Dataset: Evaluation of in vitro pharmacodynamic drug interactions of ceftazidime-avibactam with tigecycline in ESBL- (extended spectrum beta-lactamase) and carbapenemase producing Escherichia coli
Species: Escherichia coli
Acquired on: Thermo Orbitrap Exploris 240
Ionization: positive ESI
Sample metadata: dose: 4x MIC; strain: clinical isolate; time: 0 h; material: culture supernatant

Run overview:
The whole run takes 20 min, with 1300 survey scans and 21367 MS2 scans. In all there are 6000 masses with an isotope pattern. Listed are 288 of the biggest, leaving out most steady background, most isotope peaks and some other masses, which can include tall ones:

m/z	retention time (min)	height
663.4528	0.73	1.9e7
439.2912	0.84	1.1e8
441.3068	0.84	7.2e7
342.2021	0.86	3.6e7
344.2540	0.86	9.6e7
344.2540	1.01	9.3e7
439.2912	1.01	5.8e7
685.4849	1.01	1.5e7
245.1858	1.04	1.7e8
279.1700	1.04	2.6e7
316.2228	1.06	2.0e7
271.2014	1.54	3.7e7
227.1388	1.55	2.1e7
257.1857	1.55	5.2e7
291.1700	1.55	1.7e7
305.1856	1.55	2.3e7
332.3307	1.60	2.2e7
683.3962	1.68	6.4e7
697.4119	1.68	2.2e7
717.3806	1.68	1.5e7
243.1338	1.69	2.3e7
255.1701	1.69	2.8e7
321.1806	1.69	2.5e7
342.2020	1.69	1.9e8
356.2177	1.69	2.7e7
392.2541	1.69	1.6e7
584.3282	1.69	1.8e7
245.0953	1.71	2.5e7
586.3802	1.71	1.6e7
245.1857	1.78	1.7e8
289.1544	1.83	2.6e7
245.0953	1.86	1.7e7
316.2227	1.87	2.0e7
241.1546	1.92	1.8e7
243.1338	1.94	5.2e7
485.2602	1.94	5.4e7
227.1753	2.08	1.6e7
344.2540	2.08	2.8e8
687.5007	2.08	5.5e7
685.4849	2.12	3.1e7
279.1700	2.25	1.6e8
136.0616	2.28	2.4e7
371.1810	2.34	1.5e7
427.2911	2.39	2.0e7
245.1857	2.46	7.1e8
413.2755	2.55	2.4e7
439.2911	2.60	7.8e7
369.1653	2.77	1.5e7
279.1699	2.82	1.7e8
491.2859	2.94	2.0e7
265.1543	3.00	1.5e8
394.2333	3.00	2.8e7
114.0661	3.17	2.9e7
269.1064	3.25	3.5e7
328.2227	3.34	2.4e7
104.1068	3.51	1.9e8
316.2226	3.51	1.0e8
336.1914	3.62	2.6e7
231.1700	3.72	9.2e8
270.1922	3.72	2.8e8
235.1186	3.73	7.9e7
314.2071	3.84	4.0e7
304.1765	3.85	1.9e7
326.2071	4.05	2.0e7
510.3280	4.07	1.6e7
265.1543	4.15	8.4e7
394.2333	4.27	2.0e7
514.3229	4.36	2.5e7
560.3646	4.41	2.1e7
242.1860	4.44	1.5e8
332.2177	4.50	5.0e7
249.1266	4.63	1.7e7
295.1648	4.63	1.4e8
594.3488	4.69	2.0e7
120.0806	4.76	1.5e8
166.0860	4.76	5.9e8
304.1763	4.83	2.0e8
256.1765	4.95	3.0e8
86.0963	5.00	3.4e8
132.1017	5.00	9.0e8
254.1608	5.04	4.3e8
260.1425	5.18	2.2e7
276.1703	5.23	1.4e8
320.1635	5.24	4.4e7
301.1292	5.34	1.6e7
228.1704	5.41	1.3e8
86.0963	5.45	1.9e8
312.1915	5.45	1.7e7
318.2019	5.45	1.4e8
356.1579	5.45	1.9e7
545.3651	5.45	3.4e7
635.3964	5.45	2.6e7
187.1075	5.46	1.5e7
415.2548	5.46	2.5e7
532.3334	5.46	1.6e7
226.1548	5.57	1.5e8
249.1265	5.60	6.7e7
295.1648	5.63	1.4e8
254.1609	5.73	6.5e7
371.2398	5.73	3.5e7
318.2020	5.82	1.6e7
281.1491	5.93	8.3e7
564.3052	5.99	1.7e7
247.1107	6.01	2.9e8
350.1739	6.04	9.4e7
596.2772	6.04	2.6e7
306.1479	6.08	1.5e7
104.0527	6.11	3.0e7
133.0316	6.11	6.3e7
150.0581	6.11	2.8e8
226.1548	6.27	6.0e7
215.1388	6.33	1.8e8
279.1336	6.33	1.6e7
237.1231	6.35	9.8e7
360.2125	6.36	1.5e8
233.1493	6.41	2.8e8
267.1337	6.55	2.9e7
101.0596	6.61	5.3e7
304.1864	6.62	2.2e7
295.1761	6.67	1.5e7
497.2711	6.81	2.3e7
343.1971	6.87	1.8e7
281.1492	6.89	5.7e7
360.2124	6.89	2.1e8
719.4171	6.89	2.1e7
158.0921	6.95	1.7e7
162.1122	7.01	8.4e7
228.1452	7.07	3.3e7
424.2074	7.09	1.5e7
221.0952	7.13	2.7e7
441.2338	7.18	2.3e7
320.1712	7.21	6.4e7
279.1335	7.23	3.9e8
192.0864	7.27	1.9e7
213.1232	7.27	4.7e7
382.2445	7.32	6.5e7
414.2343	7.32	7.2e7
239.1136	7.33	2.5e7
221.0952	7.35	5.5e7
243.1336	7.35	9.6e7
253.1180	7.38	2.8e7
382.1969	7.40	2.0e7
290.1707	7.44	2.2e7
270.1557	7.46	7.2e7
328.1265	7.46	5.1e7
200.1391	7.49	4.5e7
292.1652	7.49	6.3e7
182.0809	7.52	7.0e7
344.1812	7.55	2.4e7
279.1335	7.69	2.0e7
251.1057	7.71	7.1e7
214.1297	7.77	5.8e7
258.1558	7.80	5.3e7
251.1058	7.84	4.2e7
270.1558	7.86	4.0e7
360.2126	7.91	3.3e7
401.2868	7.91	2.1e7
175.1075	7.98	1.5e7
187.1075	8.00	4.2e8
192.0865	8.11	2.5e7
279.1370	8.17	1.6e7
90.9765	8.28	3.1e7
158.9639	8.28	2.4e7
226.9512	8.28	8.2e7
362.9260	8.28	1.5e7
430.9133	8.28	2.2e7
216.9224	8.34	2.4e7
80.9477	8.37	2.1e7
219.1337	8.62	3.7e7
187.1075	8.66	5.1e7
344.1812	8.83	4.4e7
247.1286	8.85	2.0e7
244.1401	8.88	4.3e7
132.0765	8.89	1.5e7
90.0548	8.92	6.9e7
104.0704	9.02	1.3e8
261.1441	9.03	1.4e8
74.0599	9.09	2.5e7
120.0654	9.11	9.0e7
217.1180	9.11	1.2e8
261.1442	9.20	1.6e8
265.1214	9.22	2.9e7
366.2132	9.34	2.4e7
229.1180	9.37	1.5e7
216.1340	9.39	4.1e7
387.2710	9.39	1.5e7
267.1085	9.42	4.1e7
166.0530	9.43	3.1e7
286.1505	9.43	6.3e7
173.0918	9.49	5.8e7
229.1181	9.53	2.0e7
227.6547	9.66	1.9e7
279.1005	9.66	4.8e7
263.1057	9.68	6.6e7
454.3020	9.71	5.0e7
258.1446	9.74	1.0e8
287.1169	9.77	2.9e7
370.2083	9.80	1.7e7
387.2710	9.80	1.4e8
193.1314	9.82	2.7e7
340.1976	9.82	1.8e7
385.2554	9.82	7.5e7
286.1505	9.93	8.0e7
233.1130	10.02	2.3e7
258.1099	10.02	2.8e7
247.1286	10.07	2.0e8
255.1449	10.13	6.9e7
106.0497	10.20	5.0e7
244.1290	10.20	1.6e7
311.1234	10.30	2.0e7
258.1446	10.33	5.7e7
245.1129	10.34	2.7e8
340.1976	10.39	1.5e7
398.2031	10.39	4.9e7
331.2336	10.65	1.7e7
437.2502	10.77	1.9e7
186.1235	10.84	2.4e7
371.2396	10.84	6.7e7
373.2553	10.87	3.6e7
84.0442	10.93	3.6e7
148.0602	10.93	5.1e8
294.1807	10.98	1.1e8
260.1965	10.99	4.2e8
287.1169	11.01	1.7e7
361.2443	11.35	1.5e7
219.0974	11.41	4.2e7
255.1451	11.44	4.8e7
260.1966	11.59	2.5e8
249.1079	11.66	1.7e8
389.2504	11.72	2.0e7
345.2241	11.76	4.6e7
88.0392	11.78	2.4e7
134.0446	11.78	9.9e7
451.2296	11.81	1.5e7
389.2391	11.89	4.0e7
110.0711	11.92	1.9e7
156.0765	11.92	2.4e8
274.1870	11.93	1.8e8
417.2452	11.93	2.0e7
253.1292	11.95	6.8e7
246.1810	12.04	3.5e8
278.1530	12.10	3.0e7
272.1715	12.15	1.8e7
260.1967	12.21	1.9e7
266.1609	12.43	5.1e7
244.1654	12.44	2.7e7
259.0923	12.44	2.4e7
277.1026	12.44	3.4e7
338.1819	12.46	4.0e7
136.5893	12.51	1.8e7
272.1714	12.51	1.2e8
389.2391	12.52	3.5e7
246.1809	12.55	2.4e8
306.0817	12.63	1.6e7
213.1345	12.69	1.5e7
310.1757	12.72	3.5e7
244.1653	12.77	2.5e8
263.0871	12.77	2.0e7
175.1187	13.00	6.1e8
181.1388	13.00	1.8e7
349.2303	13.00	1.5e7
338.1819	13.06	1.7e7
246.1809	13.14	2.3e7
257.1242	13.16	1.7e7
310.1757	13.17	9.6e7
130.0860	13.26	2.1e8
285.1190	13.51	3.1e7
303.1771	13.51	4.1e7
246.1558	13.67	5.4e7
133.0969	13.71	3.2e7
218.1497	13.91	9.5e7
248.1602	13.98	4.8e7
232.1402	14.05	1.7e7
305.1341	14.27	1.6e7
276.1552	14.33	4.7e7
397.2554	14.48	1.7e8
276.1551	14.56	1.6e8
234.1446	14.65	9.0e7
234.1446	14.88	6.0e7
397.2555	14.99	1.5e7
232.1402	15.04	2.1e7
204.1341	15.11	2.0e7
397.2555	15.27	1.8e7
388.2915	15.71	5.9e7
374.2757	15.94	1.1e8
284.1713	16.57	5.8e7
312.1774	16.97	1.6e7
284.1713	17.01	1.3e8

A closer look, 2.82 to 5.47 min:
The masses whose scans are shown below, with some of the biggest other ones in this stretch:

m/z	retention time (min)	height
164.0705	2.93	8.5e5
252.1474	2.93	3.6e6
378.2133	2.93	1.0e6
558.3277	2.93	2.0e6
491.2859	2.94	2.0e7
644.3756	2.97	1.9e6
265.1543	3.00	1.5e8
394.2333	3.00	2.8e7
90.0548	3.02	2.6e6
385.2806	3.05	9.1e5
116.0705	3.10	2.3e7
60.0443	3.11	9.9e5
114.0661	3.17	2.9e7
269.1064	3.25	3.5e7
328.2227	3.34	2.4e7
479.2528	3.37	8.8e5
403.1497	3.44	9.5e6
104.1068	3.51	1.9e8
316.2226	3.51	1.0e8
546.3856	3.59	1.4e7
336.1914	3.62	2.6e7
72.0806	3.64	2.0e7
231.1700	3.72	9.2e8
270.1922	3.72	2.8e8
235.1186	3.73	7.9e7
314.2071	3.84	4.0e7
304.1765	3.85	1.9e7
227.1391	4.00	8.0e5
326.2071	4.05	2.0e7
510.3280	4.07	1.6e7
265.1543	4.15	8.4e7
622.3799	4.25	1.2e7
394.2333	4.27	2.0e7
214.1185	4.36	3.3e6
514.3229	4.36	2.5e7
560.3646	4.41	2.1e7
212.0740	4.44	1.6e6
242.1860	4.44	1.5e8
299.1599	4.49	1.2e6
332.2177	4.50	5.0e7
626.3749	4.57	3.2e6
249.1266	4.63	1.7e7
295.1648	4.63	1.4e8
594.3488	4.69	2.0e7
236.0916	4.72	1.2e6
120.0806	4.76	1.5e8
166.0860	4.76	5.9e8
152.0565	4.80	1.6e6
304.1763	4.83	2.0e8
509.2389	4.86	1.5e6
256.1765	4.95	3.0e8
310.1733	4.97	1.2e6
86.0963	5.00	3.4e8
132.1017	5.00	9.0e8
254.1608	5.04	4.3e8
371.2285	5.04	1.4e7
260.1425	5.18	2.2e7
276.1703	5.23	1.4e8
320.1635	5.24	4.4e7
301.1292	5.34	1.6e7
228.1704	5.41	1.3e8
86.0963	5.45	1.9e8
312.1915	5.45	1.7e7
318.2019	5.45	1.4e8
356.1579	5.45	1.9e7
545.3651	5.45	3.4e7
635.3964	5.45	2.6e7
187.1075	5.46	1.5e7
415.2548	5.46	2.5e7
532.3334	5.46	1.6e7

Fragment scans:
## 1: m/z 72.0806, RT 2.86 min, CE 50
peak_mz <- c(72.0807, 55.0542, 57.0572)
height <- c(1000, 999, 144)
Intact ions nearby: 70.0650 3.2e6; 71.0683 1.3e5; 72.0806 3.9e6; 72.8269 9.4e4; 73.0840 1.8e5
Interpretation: Ion formula C4H10N+; adduct and structure open. Possibly formed in the source. Confidence 1.00.
Peak formulas, by exact mass: 55.0542 C4H7+ loss of NH3; 72.0807 C4H10N+ (precursor)

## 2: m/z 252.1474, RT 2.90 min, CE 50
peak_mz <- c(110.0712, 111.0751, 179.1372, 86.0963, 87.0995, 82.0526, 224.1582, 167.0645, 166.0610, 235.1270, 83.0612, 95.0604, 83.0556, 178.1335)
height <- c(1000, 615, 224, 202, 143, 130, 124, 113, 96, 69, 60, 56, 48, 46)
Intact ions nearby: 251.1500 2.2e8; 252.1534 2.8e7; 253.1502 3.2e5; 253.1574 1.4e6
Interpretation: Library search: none. Formula: undetermined. Small ions: 110.0712 C5H8N3+, 95.0604 C5H7N2+, 86.0963 C5H12N+. Possible markers: 110.0712 (histidine immonium), 86.0963 (leucine or isoleucine immonium). The spectrum may be mixed.

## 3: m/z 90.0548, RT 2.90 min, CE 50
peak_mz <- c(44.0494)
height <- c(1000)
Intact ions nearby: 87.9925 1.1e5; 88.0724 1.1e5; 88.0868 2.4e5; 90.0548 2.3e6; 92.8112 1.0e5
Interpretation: Ion formula C3H8NO2+; adduct and structure open. This scan alone may not settle the call. Confidence 0.98.
Candidates for C3H7NO2 [M+H]+, with the chance of each: Alanine, CC(N)C(=O)O 0.23; beta-Alanine, NCCC(=O)O 0.03; Sarcosine, CNCC(=O)O 0.03; something else 0.71
Peak formulas, by exact mass: 44.0494 C2H6N+ loss of CH2O2

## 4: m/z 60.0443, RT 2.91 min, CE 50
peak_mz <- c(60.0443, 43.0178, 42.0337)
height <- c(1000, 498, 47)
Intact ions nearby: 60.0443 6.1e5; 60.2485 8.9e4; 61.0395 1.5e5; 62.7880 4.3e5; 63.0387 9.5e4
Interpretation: Ion formula C2H6NO+; adduct and structure open. Confidence 1.00. Class: Carboximidic acids and derivatives.
Peak formulas, by exact mass: 42.0337 C2H4N+ loss of H2O; 43.0178 C2H3O+ loss of NH3; 60.0443 C2H6NO+ (precursor)

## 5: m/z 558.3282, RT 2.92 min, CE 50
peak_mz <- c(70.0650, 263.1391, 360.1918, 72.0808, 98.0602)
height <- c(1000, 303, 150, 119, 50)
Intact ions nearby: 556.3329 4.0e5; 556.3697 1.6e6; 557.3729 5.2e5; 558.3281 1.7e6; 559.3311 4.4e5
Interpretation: [M+H]+ of C29H43N5O6; probably CC(C)C(N)C(=O)NC(C(=O)N1CCCC1C(=O)N1CCCC1C(=O)NC(Cc1ccccc1)C(=O)O)C(C)C or a near isomer. Confidence 0.78. Class: Polypeptides.
Peak formulas, by exact mass: 70.0650 C4H8N+; 72.0808 C4H10N+; 98.0602 C5H8NO+; 263.1391 C14H19N2O3+; 360.1918 C19H26N3O4+ loss of C10H18N2O2

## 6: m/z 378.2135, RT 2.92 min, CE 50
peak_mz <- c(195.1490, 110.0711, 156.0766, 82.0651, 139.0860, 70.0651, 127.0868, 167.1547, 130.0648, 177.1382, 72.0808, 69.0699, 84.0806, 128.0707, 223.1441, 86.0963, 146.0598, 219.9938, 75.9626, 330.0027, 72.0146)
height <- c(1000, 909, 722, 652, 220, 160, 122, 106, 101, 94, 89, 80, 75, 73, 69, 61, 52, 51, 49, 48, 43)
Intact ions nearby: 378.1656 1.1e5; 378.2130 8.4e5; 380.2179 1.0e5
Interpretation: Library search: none. Tentative formulas, best first: C18H28N5O4+, score 0.24. Small ions: 156.0766 C6H10N3O2+, 139.0860 C7H11N2O+, 130.0648 C9H8N+, 128.0707 C6H10NO2+, 127.0868 C6H11N2O+, 110.0711 C5H8N3+, 86.0963 C5H12N+, 84.0806 C5H10N+, 82.0651 C5H8N+, 72.0808 C4H10N+, 70.0651 C4H8N+, 69.0699 C5H9+. Possible markers: 110.0711 (histidine immonium), 70.0651 (proline immonium).

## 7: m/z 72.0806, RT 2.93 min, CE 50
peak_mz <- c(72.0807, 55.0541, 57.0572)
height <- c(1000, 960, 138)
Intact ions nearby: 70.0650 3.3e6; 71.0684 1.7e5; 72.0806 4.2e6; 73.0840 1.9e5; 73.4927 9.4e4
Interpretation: Ion formula C4H10N+; adduct and structure open. Possibly formed in the source. Confidence 1.00.
Peak formulas, by exact mass: 55.0541 C4H7+ loss of NH3; 72.0807 C4H10N+ (precursor)

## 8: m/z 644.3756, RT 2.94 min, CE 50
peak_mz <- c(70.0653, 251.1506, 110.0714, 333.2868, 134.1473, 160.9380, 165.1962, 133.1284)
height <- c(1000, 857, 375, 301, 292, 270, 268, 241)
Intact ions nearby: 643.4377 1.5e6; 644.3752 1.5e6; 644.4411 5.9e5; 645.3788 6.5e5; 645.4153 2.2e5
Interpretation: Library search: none. Formula: undetermined. Small ions: 110.0714 C5H8N3+, 70.0653 C4H8N+. Possible markers: 110.0714 (histidine immonium), 70.0653 (proline immonium).

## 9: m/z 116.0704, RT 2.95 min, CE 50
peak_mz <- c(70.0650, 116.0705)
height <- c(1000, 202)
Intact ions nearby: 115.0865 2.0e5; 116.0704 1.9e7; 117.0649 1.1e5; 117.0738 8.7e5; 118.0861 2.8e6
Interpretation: Best structure, with high confidence: Proline, O=C(O)C1CCCN1 (C5H9NO2, [M+H]+). Confidence 0.90. Class: Carboxylic acids and derivatives. This scan alone may not settle the call.
Candidates for C5H9NO2 [M+H]+, with the chance of each: Proline, O=C(O)C1CCCN1 0.90; something else 0.10
Peak formulas, by exact mass: 70.0650 C4H8N+ pyrrolinium (proline/pyrrolidine immonium); 116.0705 C5H10NO2+ (precursor)

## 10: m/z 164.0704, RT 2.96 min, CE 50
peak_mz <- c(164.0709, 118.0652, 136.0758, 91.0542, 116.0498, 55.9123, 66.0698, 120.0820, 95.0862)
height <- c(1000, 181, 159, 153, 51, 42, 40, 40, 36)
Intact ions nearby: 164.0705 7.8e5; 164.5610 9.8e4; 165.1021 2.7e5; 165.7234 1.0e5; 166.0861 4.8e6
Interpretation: Ion formula C9H10NO2+; adduct and structure open. Confidence 1.00.
Peak formulas, by exact mass: 91.0542 C7H7+ loss of C2H3NO2; 116.0498 C8H6N+ loss of CH4O2; 118.0652 C8H8N+ loss of CH2O2; 136.0758 C8H10NO+ loss of CO; 164.0709 C9H10NO2+ (precursor)

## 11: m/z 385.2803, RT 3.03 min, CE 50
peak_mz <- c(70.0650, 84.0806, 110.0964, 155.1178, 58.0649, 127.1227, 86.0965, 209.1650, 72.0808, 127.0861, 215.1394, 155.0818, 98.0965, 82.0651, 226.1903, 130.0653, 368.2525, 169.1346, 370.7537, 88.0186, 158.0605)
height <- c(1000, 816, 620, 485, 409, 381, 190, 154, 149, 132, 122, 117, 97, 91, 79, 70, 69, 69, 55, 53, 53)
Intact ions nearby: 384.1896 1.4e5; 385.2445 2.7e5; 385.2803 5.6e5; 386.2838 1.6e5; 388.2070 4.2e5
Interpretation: Best ion formula, uncertain: C19H37N4O4+. Confidence 0.53.
Peak formulas, by exact mass: 58.0649 C3H8N+; 70.0650 C4H8N+; 72.0808 C4H10N+; 82.0651 C5H8N+; 84.0806 C5H10N+; 86.0965 C5H12N+; 98.0965 C6H12N+; 110.0964 C7H12N+; 127.0861 C6H11N2O+; 127.1227 C7H15N2+; 130.0653 C9H8N+; 155.0818 C7H11N2O2+; 155.1178 C8H15N2O+; 158.0605 C10H8NO+; 209.1650 C12H21N2O+ loss of C7H16N2O3; 215.1394 C10H19N2O3+ loss of C9H18N2O; 226.1903 C12H24N3O+ loss of C7H13NO3

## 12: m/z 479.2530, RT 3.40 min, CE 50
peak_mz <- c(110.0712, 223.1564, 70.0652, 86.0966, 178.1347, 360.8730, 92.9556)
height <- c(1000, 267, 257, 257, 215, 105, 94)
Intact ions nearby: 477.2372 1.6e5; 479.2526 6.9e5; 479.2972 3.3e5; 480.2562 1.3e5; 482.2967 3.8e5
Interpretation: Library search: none. Tentative formulas, best first: C20H39N4O7S+, score 0.13. Small ions: 110.0712 C5H8N3+, 86.0966 C5H12N+, 70.0652 C4H8N+. Possible markers: 110.0712 (histidine immonium), 86.0966 (leucine or isoleucine immonium), 70.0652 (proline immonium).

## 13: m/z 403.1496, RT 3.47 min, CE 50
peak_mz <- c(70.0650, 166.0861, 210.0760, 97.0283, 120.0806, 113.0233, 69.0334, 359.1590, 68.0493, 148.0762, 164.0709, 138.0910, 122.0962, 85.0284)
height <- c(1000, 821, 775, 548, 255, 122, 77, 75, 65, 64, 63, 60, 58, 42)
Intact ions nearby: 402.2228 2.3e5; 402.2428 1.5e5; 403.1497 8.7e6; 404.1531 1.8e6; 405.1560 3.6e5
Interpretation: Best ion formula, uncertain: C20H23N2O7+. Confidence 0.74. Class: Carboxylic acids and derivatives.
Peak formulas, by exact mass: 68.0493 C4H6N+; 69.0334 C4H5O+; 70.0650 C4H8N+; 85.0284 C4H5O2+; 97.0283 C5H5O2+; 113.0233 C5H5O3+; 120.0806 C8H10N+; 122.0962 C8H12N+; 138.0910 C8H12NO+; 148.0762 C9H10NO+; 164.0709 C9H10NO2+; 166.0861 C9H12NO2+; 210.0760 C10H12NO4+ loss of C10H11NO3; 359.1590 C19H23N2O5+ loss of CO2

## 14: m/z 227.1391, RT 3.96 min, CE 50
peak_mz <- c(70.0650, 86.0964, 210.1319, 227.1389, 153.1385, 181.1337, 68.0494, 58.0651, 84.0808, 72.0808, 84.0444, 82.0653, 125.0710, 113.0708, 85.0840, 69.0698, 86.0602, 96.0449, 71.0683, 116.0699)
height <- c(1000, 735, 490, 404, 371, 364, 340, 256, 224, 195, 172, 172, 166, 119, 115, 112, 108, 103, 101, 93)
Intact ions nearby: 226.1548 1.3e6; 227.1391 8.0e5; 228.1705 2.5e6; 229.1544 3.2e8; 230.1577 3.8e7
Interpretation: C11H19N2O3+; most likely C11H18N2O3 as [M+H]+. No structure assigned. Confidence 0.98. Class: Carboxylic acids and derivatives.
Candidates for C11H18N2O3 [M+H]+, with the chance of each: cyclo(2-Hydroxy-Pro-Leu), CC(C)CC1NC(=O)C2(O)CCCN2C1=O 0.12; CCC(C)C1(O)NC(=O)C2CCCN2C1=O 0.05; CC(C)CC1NC(=O)C2C(O)CCN2C1=O 0.05; CCC(C)C1NC(=O)C2CCC(O)N2C1=O 0.04; something else 0.74
Peak formulas, by exact mass: 58.0651 C3H8N+ loss of C8H11NO3; 68.0494 C4H6N+ loss of C7H13NO3; 69.0698 C5H9+ loss of C6H10N2O3; 70.0650 C4H8N+ loss of C7H11NO3; 72.0808 C4H10N+ loss of C7H9NO3; 82.0653 C5H8N+ loss of C6H11NO3; 84.0444 C4H6NO+ loss of C7H13NO2; 84.0808 C5H10N+ loss of C6H9NO3; 86.0602 C4H8NO+ loss of C7H11NO2; 86.0964 C5H12N+ loss of C6H7NO3; 96.0449 C5H6NO+ loss of C6H13NO2; 113.0708 C5H9N2O+ loss of C6H10O2; 116.0699 C5H10NO2+ loss of C6H9NO; 125.0710 C6H9N2O+ loss of C5H10O2; 153.1385 C9H17N2+ loss of C2H2O3; 181.1337 C10H17N2O+ loss of CH2O2; 227.1389 C11H19N2O3+ (precursor)

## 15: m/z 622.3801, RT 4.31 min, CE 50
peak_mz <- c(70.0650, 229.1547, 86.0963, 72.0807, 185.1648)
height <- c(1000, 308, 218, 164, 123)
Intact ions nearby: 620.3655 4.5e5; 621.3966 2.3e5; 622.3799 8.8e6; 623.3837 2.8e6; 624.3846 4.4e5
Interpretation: Formula only (level 4): C31H51N5O8, [M+H]+.
Peak formulas, by exact mass: 70.0650 C4H8N+; 72.0807 C4H10N+; 86.0963 C5H12N+; 185.1648 C10H21N2O+; 229.1547 C11H21N2O3+

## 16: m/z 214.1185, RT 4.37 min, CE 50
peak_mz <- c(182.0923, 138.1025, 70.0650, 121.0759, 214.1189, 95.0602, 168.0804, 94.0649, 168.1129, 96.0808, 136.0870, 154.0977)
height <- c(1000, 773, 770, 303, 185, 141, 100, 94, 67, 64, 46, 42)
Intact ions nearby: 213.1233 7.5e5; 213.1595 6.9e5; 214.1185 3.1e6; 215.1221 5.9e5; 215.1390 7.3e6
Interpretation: C9H16N3O3+; most likely C9H15N3O3 as [M+H]+. No structure assigned. Confidence 0.86. Class: Carboxylic acids and derivatives.
Peak formulas, by exact mass: 70.0650 C4H8N+ loss of C5H8N2O3; 94.0649 C6H8N+ loss of C3H8N2O3; 95.0602 C5H7N2+ loss of C4H9NO3; 96.0808 C6H10N+ loss of C3H6N2O3; 121.0759 C7H9N2+ loss of C2H7NO3; 136.0870 C7H10N3+ loss of C2H6O3; 138.1025 C7H12N3+ loss of C2H4O3; 154.0977 C7H12N3O+ loss of C2H4O2; 168.1129 C8H14N3O+ loss of CH2O2; 182.0923 C8H12N3O2+ loss of CH4O; 214.1189 C9H16N3O3+ (precursor)

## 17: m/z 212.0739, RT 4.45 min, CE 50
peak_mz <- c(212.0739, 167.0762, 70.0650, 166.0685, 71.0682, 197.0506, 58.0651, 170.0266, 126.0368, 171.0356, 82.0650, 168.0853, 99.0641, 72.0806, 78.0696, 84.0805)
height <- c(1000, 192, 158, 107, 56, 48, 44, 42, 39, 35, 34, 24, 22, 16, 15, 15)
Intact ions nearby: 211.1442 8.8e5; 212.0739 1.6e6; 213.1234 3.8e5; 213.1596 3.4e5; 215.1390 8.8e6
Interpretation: Ion C10H14NO2S+; neutral C10H13NO2S, RDBE 5; structure open.
Peak formulas, by exact mass: 58.0651 C3H8N+ loss of C7H6O2S; 70.0650 C4H8N+ loss of C6H6O2S; 72.0806 C4H10N+ loss of C6H4O2S; 82.0650 C5H8N+ loss of C5H6O2S; 84.0805 C5H10N+ loss of C5H4O2S; 126.0368 C6H8NS+ loss of C4H6O2; 166.0685 C9H12NS+ loss of CH2O2; 167.0762 C9H13NS+•; 170.0266 C7H8NO2S+ loss of C3H6; 171.0356 C7H9NO2S+•; 197.0506 C9H11NO2S+•; 212.0739 C10H14NO2S+ (precursor)

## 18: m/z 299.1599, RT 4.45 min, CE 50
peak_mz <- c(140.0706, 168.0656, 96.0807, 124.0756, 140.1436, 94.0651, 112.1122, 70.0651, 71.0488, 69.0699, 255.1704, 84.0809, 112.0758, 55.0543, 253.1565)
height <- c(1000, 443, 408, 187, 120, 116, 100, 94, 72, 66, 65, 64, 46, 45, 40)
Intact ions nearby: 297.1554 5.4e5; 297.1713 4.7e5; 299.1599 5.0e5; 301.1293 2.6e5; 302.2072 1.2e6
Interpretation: C14H23N2O5+; most likely C14H22N2O5 as [M+H]+. No structure assigned. Confidence 0.74.
Peak formulas, by exact mass: 55.0543 C4H7+; 69.0699 C5H9+; 70.0651 C4H8N+; 71.0488 C4H7O+; 84.0809 C5H10N+; 94.0651 C6H8N+; 96.0807 C6H10N+; 112.0758 C6H10NO+ loss of C8H13NO4; 112.1122 C7H14N+ loss of C7H9NO5; 124.0756 C7H10NO+ loss of C7H13NO4; 140.0706 C7H10NO2+ loss of C7H13NO3; 140.1436 C9H18N+ loss of C5H5NO5; 168.0656 C8H10NO3+ loss of C6H13NO2; 255.1704 C13H23N2O3+ loss of CO2

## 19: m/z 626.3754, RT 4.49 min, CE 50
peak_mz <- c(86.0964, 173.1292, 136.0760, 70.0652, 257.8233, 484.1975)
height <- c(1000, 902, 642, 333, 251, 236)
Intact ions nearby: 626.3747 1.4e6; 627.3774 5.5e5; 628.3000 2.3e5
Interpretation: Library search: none. Formula: undetermined. Small ions: 136.0760 C8H10NO+, 86.0964 C5H12N+, 70.0652 C4H8N+. Possible markers: 136.0760 (tyrosine immonium), 86.0964 (leucine or isoleucine immonium), 70.0652 (proline immonium).

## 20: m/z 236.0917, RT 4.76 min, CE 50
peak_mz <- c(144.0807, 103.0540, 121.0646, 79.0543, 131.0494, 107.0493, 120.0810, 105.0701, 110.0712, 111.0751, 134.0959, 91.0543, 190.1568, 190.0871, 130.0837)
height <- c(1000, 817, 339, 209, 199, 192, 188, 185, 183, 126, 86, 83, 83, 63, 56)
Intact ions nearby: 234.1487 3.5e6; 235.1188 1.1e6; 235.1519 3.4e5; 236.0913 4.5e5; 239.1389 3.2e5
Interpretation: C12H14NO4+; most likely C12H13NO4 as [M+H]+. No structure assigned. Confidence 0.87. Class: Carboxylic acids and derivatives.
Candidates for C12H13NO4 [M+H]+, with the chance of each: CC(=NC(Cc1ccccc1)C(=O)O)C(=O)O (in silico) 0.09; 2-(2-carboxyethylideneamino)-3-phenylpropanoic acid, O=C(O)CC=NC(Cc1ccccc1)C(=O)O 0.04; 2-(2-oxopropanoylamino)-3-phenylpropanoic acid, CC(=O)C(=O)NC(Cc1ccccc1)C(=O)O 0.03; something else 0.84
Peak formulas, by exact mass: 79.0543 C6H7+ loss of C6H7NO4; 91.0543 C7H7+ loss of C5H7NO4; 103.0540 C8H7+ loss of C4H7NO4; 105.0701 C8H9+ loss of C4H5NO4; 107.0493 C7H7O+ loss of C5H7NO3; 120.0810 C8H10N+ loss of C4H4O4; 121.0646 C8H9O+ loss of C4H5NO3; 131.0494 C9H7O+ loss of C3H7NO3; 134.0959 C9H12N+ loss of C3H2O4; 144.0807 C10H10N+ loss of C2H4O4

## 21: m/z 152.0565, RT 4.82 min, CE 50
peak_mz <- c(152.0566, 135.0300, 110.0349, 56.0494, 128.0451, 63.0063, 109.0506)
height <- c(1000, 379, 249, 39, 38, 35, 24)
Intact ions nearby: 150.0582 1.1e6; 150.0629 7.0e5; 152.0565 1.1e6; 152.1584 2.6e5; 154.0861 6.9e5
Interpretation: Ion formula C5H6N5O+; adduct and structure open. Confidence 1.00. Class: Imidazopyrimidines.
Peak formulas, by exact mass: 56.0494 C3H6N+ loss of C2N4O; 109.0506 C4H5N4+ loss of HNCO; 110.0349 C4H4N3O+ loss of CH2N2; 135.0300 C5H3N4O+ loss of NH3; 152.0566 C5H6N5O+ (precursor)

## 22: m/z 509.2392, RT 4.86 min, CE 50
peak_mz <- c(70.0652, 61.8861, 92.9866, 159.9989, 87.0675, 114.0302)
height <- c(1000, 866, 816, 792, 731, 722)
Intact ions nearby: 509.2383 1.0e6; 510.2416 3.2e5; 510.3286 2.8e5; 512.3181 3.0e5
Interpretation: Ion formula C27H33N4O6+; adduct and structure open. This ion alone may not settle the call. Confidence 0.93.
Peak formulas, by exact mass: 70.0652 C4H8N+; 114.0302 C3H4N3O2+; 159.9989 C3H2N3O5+

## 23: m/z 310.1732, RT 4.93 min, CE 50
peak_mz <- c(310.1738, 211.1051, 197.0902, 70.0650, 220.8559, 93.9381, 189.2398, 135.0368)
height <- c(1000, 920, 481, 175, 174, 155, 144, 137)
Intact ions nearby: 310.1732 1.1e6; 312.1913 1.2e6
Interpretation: Ion formula C13H25N3NaO4+; adduct and structure open. Confidence 0.95.
Candidates for C13H25N3O4 [M+Na]+, with the chance of each: Gly-Val-Ile, CCC(C)C(NC(=O)C(NC(=O)CN)C(C)C)C(=O)O 0.04; Gly-Ile-Val, CCC(C)C(NC(=O)CN)C(=O)NC(C(=O)O)C(C)C 0.04; Ile-Gly-Val, CCC(C)C(N)C(=O)NCC(=O)NC(C(=O)O)C(C)C 0.04; Val-Gly-Ile, CCC(C)C(NC(=O)CNC(=O)C(N)C(C)C)C(=O)O 0.03; something else 0.85
Peak formulas, by exact mass: 70.0650 C4H8N+; 197.0902 C7H14N2NaO3+ loss of C6H11NO; 211.1051 C8H16N2NaO3+ loss of C5H9NO; 310.1738 C13H25N3NaO4+ (precursor)

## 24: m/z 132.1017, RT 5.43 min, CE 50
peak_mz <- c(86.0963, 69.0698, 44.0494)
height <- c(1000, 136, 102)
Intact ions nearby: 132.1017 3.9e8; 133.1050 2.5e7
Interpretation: [M+H]+ of C6H13NO2; probably Leucine, CC(C)CC(N)C(=O)O or a near isomer. Confidence 0.78. Class: Carboxylic acids and derivatives.
Candidates for C6H13NO2 [M+H]+, with the chance of each: Leucine, CC(C)CC(N)C(=O)O 0.41; something else 0.59
Peak formulas, by exact mass: 44.0494 C2H6N+ loss of C4H8O2; 69.0698 C5H9+ loss of CH5NO2; 86.0963 C5H12N+ loss of CH2O2

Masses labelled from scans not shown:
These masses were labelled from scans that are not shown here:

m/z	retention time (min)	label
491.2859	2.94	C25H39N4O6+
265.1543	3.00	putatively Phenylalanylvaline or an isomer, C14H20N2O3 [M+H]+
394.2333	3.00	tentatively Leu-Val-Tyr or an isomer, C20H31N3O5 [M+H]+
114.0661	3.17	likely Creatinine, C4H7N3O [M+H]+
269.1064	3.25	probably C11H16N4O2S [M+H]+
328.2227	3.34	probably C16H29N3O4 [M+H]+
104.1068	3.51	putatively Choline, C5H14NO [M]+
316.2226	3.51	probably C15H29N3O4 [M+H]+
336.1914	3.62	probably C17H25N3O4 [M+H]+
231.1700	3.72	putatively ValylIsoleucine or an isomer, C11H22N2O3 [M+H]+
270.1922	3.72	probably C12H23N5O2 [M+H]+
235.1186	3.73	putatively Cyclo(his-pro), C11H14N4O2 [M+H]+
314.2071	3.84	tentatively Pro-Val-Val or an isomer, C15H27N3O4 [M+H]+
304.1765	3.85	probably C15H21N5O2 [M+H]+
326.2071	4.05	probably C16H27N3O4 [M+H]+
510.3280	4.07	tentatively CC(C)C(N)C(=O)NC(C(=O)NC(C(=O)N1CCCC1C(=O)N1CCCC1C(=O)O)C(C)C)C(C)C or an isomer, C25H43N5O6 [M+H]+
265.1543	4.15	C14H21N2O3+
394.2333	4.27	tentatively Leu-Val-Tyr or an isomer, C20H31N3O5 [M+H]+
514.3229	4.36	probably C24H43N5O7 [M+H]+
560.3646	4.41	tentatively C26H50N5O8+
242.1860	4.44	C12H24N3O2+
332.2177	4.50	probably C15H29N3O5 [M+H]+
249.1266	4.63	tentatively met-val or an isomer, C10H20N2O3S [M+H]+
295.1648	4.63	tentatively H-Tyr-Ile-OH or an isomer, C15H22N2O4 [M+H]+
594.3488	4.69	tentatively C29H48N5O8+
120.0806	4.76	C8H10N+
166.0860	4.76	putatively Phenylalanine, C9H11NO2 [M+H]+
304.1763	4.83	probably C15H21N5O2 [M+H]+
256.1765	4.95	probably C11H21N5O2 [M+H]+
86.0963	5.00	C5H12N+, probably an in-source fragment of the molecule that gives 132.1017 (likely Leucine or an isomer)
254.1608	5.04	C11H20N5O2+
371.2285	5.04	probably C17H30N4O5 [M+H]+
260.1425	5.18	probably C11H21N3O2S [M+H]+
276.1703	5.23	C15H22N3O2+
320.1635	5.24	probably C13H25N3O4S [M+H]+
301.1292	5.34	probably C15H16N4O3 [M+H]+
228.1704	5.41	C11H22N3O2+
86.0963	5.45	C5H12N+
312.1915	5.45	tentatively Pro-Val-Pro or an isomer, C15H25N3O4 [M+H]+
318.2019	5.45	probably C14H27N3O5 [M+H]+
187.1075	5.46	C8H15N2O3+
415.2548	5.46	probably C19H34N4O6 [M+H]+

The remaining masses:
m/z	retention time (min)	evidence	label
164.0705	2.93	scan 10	C9H10NO2+
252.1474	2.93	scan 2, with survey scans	probably an isotope peak of 251.1499
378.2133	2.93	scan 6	unknown
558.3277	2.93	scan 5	likely CC(C)C(N)C(=O)NC(C(=O)N1CCCC1C(=O)N1CCCC1C(=O)NC(Cc1ccccc1)C(=O)O)C(C)C or an isomer, C29H43N5O6 [M+H]+
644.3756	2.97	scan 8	unknown
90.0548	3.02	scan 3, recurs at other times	probably C3H8NO2+ (perhaps background, or a peak's tail)
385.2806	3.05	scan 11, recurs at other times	tentatively C19H37N4O4+ (perhaps background, or a peak's tail)
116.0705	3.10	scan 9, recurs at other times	likely Proline, C5H9NO2 [M+H]+ (perhaps background, or a peak's tail)
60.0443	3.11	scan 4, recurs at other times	C2H6NO+ (perhaps background, or a peak's tail)
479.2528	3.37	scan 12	unknown
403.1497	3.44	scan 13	tentatively C20H23N2O7+
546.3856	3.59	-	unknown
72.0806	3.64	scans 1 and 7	C4H10N+
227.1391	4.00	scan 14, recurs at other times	probably C11H18N2O3 [M+H]+ (perhaps background, or a peak's tail)
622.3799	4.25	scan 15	probably C31H51N5O8 [M+H]+
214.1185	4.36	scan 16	probably C9H15N3O3 [M+H]+
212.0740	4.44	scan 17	C10H14NO2S+
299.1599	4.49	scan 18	probably C14H22N2O5 [M+H]+
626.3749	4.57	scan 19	unknown
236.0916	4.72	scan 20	probably C12H13NO4 [M+H]+
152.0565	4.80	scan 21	C5H6N5O+
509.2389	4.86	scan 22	probably C27H33N4O6+
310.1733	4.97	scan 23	C13H25N3NaO4+
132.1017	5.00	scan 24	likely Leucine or an isomer, C6H13NO2 [M+H]+
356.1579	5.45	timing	probably [M+K]+ of the molecule that gives 318.2019 (C14H27N3O5)
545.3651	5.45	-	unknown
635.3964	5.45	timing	probably [2M+H]+ of the molecule that gives 318.2019 (C14H27N3O5)
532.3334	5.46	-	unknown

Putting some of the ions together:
- At 5.00 min, 2 masses probably come from one molecule, likely Leucine or an isomer (C6H13NO2): 132.1017 [M+H]+ and 86.0963 fragment.
- At 5.45 min, 3 masses probably come from one molecule, C14H27N3O5: 318.2019 [M+H]+, 356.1579 [M+K]+ and 635.3964 [2M+H]+.